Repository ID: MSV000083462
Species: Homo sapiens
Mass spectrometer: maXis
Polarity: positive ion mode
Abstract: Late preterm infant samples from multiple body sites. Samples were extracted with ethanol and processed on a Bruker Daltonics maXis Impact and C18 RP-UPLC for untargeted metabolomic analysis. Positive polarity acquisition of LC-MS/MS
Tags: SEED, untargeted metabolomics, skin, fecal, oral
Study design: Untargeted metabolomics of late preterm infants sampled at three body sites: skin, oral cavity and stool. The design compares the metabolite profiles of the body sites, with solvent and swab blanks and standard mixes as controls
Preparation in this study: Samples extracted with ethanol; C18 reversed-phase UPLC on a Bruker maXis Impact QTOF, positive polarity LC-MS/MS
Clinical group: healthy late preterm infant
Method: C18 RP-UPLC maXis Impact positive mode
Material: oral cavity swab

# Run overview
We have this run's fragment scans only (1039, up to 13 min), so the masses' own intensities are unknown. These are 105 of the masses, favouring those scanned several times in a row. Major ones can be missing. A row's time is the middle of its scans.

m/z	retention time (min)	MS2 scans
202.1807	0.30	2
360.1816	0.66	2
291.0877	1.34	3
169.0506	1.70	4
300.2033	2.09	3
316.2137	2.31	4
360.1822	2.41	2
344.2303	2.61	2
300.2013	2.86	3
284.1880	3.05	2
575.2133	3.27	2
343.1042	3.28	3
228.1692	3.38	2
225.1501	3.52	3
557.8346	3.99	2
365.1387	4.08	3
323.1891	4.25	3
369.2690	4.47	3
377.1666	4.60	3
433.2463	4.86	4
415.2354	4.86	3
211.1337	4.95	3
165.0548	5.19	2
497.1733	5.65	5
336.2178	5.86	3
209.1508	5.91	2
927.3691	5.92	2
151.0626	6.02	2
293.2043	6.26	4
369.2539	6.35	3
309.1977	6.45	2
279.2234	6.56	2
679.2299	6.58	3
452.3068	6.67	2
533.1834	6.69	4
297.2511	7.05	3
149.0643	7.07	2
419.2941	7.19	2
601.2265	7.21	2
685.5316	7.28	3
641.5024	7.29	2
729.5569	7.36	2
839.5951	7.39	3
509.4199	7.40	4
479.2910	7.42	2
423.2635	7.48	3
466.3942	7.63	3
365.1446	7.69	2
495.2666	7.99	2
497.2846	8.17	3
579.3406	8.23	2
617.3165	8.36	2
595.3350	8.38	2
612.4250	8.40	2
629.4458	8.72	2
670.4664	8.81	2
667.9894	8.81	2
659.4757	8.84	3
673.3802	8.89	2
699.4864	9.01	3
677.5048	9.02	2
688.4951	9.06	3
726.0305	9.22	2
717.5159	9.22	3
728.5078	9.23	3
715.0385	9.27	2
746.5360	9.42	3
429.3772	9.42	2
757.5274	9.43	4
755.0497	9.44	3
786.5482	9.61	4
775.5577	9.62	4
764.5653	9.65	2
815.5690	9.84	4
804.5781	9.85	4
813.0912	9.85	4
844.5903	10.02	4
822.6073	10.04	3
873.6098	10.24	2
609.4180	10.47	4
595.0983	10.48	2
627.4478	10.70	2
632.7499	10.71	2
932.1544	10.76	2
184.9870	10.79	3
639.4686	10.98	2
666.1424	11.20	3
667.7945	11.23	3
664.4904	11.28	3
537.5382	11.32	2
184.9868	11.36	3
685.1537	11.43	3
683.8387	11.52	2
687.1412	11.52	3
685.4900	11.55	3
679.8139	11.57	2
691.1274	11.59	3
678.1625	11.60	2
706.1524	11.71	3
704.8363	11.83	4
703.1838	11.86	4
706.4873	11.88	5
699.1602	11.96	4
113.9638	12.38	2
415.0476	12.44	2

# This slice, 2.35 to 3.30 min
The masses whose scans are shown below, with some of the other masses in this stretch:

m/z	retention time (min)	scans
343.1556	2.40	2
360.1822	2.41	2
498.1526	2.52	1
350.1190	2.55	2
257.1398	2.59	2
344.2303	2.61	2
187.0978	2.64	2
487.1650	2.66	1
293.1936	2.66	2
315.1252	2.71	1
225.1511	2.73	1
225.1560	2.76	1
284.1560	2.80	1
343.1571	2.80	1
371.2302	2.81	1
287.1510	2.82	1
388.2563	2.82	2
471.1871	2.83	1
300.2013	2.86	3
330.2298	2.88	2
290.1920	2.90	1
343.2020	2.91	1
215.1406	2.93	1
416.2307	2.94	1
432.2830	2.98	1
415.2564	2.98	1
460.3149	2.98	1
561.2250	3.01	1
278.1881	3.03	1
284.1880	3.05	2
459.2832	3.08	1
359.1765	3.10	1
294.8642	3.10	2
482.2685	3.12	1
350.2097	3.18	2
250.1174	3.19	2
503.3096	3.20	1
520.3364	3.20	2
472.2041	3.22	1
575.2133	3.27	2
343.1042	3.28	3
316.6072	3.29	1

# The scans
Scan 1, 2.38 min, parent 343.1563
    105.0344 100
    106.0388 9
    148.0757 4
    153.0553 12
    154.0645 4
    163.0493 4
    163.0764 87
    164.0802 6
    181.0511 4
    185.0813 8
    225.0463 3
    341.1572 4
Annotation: [M+H]+ of C20H22O5; best candidate, uncertain: Di(propylene glycol) dibenzoate, CC(COCC(C)OC(=O)c1ccccc1)OC(=O)c1ccccc1.
Possible structures for C20H22O5 [M+H]+ (probability): Di(propylene glycol) dibenzoate, CC(COCC(C)OC(=O)c1ccccc1)OC(=O)c1ccccc1: 0.59; 2-(2-benzoyloxypropoxy)propyl benzoate, CC(COC(=O)c1ccccc1)OCC(C)OC(=O)c1ccccc1: 0.11; 3-(3-benzoyloxypropoxy)propyl benzoate, O=C(OCCCOCCCOC(=O)c1ccccc1)c1ccccc1: 0.10; 2-(1-benzoyloxypropan-2-yloxy)propyl benzoate, CC(COC(=O)c1ccccc1)OC(C)COC(=O)c1ccccc1: 0.09; not listed: 0.11
Fragment ions: 185.0813 = C9H13O4+; 181.0511 = C9H9O4+; 163.0764 = C10H11O2+; 153.0553 = C8H9O3+; 105.0344 = C7H5O+

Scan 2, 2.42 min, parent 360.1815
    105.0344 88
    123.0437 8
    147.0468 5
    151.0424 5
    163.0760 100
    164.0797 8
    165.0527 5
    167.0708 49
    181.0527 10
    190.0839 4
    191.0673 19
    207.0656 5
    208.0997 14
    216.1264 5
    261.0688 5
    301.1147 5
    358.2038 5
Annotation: Tentatively Di(propylene glycol) dibenzoate, CC(COCC(C)OC(=O)c1ccccc1)OC(=O)c1ccccc1 or a related isomer (C20H22O5, [M+NH4]+).
Possible structures for C20H22O5 [M+NH4]+ (probability): Di(propylene glycol) dibenzoate, CC(COCC(C)OC(=O)c1ccccc1)OC(=O)c1ccccc1: 0.48; 2-(2-benzoyloxypropoxy)propyl benzoate, CC(COC(=O)c1ccccc1)OCC(C)OC(=O)c1ccccc1: 0.03; not listed: 0.49
Fragment ions: 216.1264 = C10H18NO4+; 208.0997 = C11H14NO3+; 207.0656 = C11H11O4+; 167.0708 = C9H11O3+; 163.0760 = C10H11O2+; 147.0468 = C9H7O2+; 123.0437 = C7H7O2+; 105.0344 = C7H5O+

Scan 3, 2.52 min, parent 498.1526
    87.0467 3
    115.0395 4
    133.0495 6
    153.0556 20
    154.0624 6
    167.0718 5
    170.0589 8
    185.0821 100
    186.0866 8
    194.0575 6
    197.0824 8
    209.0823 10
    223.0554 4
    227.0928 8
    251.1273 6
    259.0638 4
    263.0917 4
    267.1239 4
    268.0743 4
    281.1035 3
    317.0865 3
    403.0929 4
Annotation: Ion formula probably C19H29N3NaO9S+. Another ion of the same compound would help confirm this.
Fragment ions: 209.0823 = C11H13O4+; 197.0824 = C10H13O4+; 185.0821 = C9H13O4+; 167.0718 = C9H11O3+; 153.0556 = C8H9O3+; 133.0495 = C5H9O4+

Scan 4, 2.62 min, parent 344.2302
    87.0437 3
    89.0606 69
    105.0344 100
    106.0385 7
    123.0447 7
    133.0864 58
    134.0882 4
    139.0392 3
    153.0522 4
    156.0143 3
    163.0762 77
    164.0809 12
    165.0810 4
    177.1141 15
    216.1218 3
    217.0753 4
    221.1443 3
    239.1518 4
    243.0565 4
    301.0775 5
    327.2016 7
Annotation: [M+NH4]+ of C14H30O8, probably heptaethylene glycol, OCCOCCOCCOCCOCCOCCOCCO. Class: Organooxygen compounds.
Possible structures for C14H30O8 [M+NH4]+ (probability): heptaethylene glycol, OCCOCCOCCOCCOCCOCCOCCO: 0.88; not listed: 0.12
Fragment ions: 327.2016 = C14H31O8+; 239.1518 = C10H23O6+ (*OCCOCCOCCOCCOCCO); 177.1141 = C8H17O4+ (*CCOCCOCCOCCO); 163.0762 = C10H11O2+; 133.0864 = C6H13O3+ (*CCOCCOCCO); 123.0447 = C7H7O2+; 105.0344 = C7H5O+; 89.0606 = C4H9O2+ (*CCOCCO)

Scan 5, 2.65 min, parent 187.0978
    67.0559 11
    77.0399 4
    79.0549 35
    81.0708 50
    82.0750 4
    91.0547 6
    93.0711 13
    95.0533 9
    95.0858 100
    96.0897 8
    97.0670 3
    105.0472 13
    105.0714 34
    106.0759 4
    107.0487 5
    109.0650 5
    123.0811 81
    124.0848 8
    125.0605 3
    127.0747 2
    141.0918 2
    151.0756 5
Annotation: Ion C9H15O4+, likely [M+H]+ of C9H14O4; structure open. This scan alone may not settle the call.
Fragment ions: 151.0756 = C9H11O2+; 123.0811 = C8H11O+; 109.0650 = C7H9O+; 107.0487 = C7H7O+; 105.0714 = C8H9+; 95.0858 = C7H11+; 93.0711 = C7H9+; 91.0547 = C7H7+; 81.0708 = C6H9+; 79.0549 = C6H7+; 67.0559 = C5H7+

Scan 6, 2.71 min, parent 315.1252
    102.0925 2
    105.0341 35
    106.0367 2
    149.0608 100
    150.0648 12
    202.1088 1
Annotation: Likely Diethylene glycol dibenzoate, O=C(OCCOCCOC(=O)c1ccccc1)c1ccccc1 or a close isomer (C18H18O5, [M+H]+).
Possible structures for C18H18O5 [M+H]+ (probability): Diethylene glycol dibenzoate, O=C(OCCOCCOC(=O)c1ccccc1)c1ccccc1: 0.48; not listed: 0.52
Fragment ions: 149.0608 = C9H9O2+; 105.0341 = C7H5O+

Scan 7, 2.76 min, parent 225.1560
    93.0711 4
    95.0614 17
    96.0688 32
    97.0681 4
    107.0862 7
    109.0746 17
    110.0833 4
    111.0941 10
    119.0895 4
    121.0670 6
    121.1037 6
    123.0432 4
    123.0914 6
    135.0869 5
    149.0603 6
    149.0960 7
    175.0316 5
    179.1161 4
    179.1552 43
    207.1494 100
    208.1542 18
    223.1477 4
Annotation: Unknown.

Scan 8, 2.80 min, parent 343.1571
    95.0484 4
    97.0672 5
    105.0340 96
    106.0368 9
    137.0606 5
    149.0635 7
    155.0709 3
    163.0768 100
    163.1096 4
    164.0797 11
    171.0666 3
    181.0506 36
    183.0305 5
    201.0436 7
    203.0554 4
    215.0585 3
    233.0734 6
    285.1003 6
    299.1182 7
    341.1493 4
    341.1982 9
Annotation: Ion C20H23O5+, likely [M+H]+ of C20H22O5; structure open. This scan alone may not settle the call.
Possible structures for C20H22O5 [M+H]+ (probability): Di(propylene glycol) dibenzoate, CC(COCC(C)OC(=O)c1ccccc1)OC(=O)c1ccccc1: 0.25; 2-(2-benzoyloxypropoxy)propyl benzoate, CC(COC(=O)c1ccccc1)OCC(C)OC(=O)c1ccccc1: 0.15; 3-(3-benzoyloxypropoxy)propyl benzoate, O=C(OCCCOCCCOC(=O)c1ccccc1)c1ccccc1: 0.07; not listed: 0.53
Fragment ions: 183.0305 = C8H7O5+; 181.0506 = C9H9O4+; 163.0768 = C10H11O2+; 137.0606 = C8H9O2+; 105.0340 = C7H5O+; 97.0672 = C6H9O+; 95.0484 = C6H7O+

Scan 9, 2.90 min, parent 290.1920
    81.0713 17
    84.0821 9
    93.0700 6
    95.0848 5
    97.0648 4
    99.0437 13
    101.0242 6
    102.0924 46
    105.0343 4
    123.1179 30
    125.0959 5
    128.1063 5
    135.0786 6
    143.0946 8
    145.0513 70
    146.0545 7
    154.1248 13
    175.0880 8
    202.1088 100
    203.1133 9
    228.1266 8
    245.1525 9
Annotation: Low-mass fragments fit 84.0821 C5H10N+, 81.0713 C6H9+.

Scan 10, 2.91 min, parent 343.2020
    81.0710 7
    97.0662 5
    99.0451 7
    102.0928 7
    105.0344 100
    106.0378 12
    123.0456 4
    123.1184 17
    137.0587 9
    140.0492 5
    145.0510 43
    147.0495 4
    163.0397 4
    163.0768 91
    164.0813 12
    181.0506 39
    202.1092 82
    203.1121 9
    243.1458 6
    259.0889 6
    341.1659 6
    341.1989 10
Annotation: Low-mass fragments fit 123.1184 C9H15+, 81.0710 C6H9+.

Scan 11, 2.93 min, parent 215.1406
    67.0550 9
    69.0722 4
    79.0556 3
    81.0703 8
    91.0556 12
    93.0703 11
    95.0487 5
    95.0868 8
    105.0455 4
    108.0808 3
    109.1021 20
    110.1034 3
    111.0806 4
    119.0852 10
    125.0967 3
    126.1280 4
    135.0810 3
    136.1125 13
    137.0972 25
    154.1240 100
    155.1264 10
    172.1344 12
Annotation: Ion formula probably C10H19N2O3+.
Possible structures for C10H18N2O3 [M+H]+ (probability): 2-[1-[(carbamoylamino)methyl]cyclohexyl]acetic acid, NC(=O)NCC1(CC(=O)O)CCCCC1: 0.23; not listed: 0.77
Fragment ions: 172.1344 = C9H18NO2+; 154.1240 = C9H16NO+; 137.0972 = C9H13O+; 136.1125 = C9H14N+; 126.1280 = C8H16N+; 119.0852 = C9H11+; 111.0806 = C7H11O+; 109.1021 = C8H13+; 105.0455 = C6H5N2+; 95.0868 = C7H11+; 95.0487 = C6H7O+; 93.0703 = C7H9+; 91.0556 = C7H7+; 81.0703 = C6H9+; 67.0550 = C5H7+

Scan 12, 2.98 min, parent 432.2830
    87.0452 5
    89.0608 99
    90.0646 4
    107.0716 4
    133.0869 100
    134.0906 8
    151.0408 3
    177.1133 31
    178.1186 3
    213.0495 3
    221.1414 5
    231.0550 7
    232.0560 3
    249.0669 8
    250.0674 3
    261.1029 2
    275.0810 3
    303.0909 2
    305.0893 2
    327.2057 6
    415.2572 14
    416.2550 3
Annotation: [M+NH4]+ of C18H38O10, probably Nonaethylene glycol, OCCOCCOCCOCCOCCOCCOCCOCCOCCO.
Possible structures for C18H38O10 [M+NH4]+ (probability): Nonaethylene glycol, OCCOCCOCCOCCOCCOCCOCCOCCOCCO: 0.86; not listed: 0.14
Fragment ions: 415.2572 = C18H39O10+; 221.1414 = C10H21O5+ (*CCOCCOCCOCCOCCO); 177.1133 = C8H17O4+ (*CCOCCOCCOCCO); 133.0869 = C6H13O3+ (*CCOCCOCCO); 89.0608 = C4H9O2+ (*CCOCCO); 87.0452 = C4H7O2+

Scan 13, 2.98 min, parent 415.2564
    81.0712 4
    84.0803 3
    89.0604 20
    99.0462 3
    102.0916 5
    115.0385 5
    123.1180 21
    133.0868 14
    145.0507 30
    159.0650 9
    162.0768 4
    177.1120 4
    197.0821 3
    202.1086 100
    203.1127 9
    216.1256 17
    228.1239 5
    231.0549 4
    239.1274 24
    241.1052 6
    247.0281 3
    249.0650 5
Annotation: Appears at about the same time as scan 12, and the two masses fit one molecule, C18H38O10, as [M+NH4]+ there and [M+H]+ here. The ion is then C18H39O10+.

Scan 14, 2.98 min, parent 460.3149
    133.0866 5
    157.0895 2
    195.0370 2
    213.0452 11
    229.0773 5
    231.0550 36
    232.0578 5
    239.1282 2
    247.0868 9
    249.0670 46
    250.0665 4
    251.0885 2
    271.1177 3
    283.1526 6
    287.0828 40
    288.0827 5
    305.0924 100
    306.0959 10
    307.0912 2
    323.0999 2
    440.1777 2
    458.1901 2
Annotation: Ion formula probably C20H46NO10+. This scan alone may not settle the call. Much of the strong signal is not assigned to this ion.

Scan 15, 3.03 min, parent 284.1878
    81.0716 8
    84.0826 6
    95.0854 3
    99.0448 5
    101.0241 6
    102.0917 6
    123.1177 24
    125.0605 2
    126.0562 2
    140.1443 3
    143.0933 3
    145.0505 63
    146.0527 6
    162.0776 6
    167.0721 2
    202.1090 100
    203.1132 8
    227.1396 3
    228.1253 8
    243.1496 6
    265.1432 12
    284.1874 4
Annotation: Low-mass fragments fit 84.0826 C5H10N+, 81.0716 C6H9+.

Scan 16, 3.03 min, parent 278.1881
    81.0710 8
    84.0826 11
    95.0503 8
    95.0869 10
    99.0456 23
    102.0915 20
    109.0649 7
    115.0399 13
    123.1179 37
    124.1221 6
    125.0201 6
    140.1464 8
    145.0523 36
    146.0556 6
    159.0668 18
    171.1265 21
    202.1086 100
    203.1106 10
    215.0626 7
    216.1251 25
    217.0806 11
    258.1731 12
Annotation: Ion formula probably C15H24N3O2+. This scan alone may not settle the call.
Fragment ions: 123.1179 = C9H15+; 109.0649 = C7H9O+; 102.0915 = C5H12NO+; 99.0456 = C5H7O2+; 95.0869 = C7H11+; 95.0503 = C6H7O+; 84.0826 = C5H10N+; 81.0710 = C6H9+

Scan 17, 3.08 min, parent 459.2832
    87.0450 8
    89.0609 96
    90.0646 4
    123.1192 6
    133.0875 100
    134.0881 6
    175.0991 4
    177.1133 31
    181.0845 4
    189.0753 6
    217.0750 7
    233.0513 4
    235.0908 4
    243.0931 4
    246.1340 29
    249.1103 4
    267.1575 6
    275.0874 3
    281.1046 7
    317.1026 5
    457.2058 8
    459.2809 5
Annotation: [M+H]+ of C20H42O11, probably decaethylene glycol, OCCOCCOCCOCCOCCOCCOCCOCCOCCOCCO.
Possible structures for C20H42O11 [M+H]+ (probability): decaethylene glycol, OCCOCCOCCOCCOCCOCCOCCOCCOCCOCCO: 0.83; not listed: 0.17
Fragment ions: 459.2809 = precursor; 189.0753 = C8H13O5+; 177.1133 = C8H17O4+ (*CCOCCOCCOCCO); 133.0875 = C6H13O3+ (*CCOCCOCCO); 123.1192 = C9H15+; 89.0609 = C4H9O2+ (*CCOCCO); 87.0450 = C4H7O2+

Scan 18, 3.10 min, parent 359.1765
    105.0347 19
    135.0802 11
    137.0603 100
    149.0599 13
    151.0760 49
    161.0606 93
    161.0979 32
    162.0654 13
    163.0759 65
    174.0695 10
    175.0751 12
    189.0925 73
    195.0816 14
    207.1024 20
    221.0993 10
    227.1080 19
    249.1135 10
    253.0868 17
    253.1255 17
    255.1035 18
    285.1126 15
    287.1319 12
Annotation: Formula candidates: C20H24FN2O3+ 0.12.

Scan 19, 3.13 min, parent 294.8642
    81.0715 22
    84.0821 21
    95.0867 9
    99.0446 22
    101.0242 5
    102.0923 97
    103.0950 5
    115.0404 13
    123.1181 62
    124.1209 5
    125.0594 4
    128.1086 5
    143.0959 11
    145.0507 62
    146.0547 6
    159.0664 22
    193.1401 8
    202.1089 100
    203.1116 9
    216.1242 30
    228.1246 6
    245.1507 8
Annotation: Low-mass fragments fit 84.0821 C5H10N+, 81.0715 C6H9+.

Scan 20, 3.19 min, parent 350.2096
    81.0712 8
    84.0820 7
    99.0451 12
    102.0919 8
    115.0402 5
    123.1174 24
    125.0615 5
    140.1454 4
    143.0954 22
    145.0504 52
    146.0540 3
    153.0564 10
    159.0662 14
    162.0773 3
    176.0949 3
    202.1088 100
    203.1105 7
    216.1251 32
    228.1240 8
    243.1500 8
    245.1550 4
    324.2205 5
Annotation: Ion C18H28N3O4+, likely [M+H]+ of C18H27N3O4; structure open. This scan alone may not settle the call.
Possible structures for C18H27N3O4 [M+H]+ (probability): Ile-Ala-Phe, CCC(C)C(N)C(=O)NC(C)C(=O)NC(Cc1ccccc1)C(=O)O: 0.45; Leu-Ala-Phe, CC(C)CC(N)C(=O)NC(C)C(=O)NC(Cc1ccccc1)C(=O)O: 0.04; not listed: 0.51
Fragment ions: 243.1500 = C15H19N2O+; 228.1240 = C11H18NO4+; 216.1251 = C10H18NO4+; 202.1088 = C9H16NO4+; 159.0662 = C7H11O4+; 153.0564 = C8H9O3+; 145.0504 = C6H9O4+; 125.0615 = C7H9O2+; 123.1174 = C9H15+; 115.0402 = C5H7O3+; 102.0919 = C5H12NO+; 99.0451 = C5H7O2+; 84.0820 = C5H10N+; 81.0712 = C6H9+

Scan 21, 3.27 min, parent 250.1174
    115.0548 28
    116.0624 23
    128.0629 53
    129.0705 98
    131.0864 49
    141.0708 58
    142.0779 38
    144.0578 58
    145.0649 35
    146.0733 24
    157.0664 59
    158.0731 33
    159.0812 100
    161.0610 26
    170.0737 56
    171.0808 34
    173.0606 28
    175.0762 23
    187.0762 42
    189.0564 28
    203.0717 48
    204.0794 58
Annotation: Ion formula C14H17O4+; adduct and structure open. What was isolated is the M+1 isotope of that ion.

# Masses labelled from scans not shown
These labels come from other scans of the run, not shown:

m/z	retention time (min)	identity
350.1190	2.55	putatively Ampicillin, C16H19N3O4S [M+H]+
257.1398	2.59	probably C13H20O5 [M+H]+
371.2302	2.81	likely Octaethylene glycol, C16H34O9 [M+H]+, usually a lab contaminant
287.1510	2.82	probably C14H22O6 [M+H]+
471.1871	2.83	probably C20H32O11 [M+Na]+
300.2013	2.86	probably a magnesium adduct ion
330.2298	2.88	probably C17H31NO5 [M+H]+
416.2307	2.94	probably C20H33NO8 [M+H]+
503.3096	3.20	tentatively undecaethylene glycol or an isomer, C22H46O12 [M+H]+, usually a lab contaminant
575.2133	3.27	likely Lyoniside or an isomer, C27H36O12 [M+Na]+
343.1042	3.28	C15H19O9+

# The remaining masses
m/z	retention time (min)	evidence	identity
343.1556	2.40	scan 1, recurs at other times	tentatively Di(propylene glycol) dibenzoate, C20H22O5 [M+H]+, usually a lab contaminant (perhaps background, or a peak's tail)
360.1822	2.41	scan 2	tentatively Di(propylene glycol) dibenzoate or an isomer, C20H22O5 [M+NH4]+, usually a lab contaminant
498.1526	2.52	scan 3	tentatively C19H29N3NaO9S+
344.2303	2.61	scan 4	likely heptaethylene glycol, C14H30O8 [M+NH4]+, usually a lab contaminant
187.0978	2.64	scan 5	probably C9H14O4 [M+H]+
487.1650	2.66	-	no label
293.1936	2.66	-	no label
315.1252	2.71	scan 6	likely Diethylene glycol dibenzoate or an isomer, C18H18O5 [M+H]+, usually a lab contaminant
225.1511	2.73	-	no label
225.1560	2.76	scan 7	no label
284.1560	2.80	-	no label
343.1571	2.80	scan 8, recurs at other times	probably C20H22O5 [M+H]+ (perhaps background, or a peak's tail)
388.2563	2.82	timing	probably [M+NH4]+ of the molecule that gives 371.2302 (likely Octaethylene glycol), usually a lab contaminant
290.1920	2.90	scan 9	no label
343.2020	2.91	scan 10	no label
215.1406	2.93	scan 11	tentatively C10H19N2O3+
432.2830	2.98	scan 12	likely Nonaethylene glycol, C18H38O10 [M+NH4]+, usually a lab contaminant
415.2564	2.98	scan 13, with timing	probably [M+H]+ of the molecule that gives 432.2830 (likely Nonaethylene glycol), usually a lab contaminant
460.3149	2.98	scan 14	tentatively C20H46NO10+ (the spectrum may be mixed)
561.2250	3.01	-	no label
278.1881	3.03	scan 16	tentatively C15H24N3O2+
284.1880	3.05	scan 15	no label
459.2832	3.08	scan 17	likely decaethylene glycol, C20H42O11 [M+H]+, usually a lab contaminant
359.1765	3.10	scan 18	no label
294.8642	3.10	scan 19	no label
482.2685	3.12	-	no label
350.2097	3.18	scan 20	probably C18H27N3O4 [M+H]+
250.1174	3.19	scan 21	perhaps an isotope peak of C14H17O4+
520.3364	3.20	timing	probably [M+NH4]+ of the molecule that gives 503.3096 (tentatively undecaethylene glycol or an isomer), usually a lab contaminant
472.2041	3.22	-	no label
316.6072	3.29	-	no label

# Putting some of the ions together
- At 2.81 min, 2 masses probably come from one molecule, likely Octaethylene glycol (C16H34O9), usually a lab contaminant: 371.2302 [M+H]+ and 388.2563 [M+NH4]+.
- At 2.98 min, 2 masses probably come from one molecule, likely Nonaethylene glycol (C18H38O10), usually a lab contaminant: 432.2830 [M+NH4]+ and 415.2564 [M+H]+.
- At 3.20 min, 2 masses probably come from one molecule, tentatively undecaethylene glycol or an isomer (C22H46O12), usually a lab contaminant: 503.3096 [M+H]+ and 520.3364 [M+NH4]+.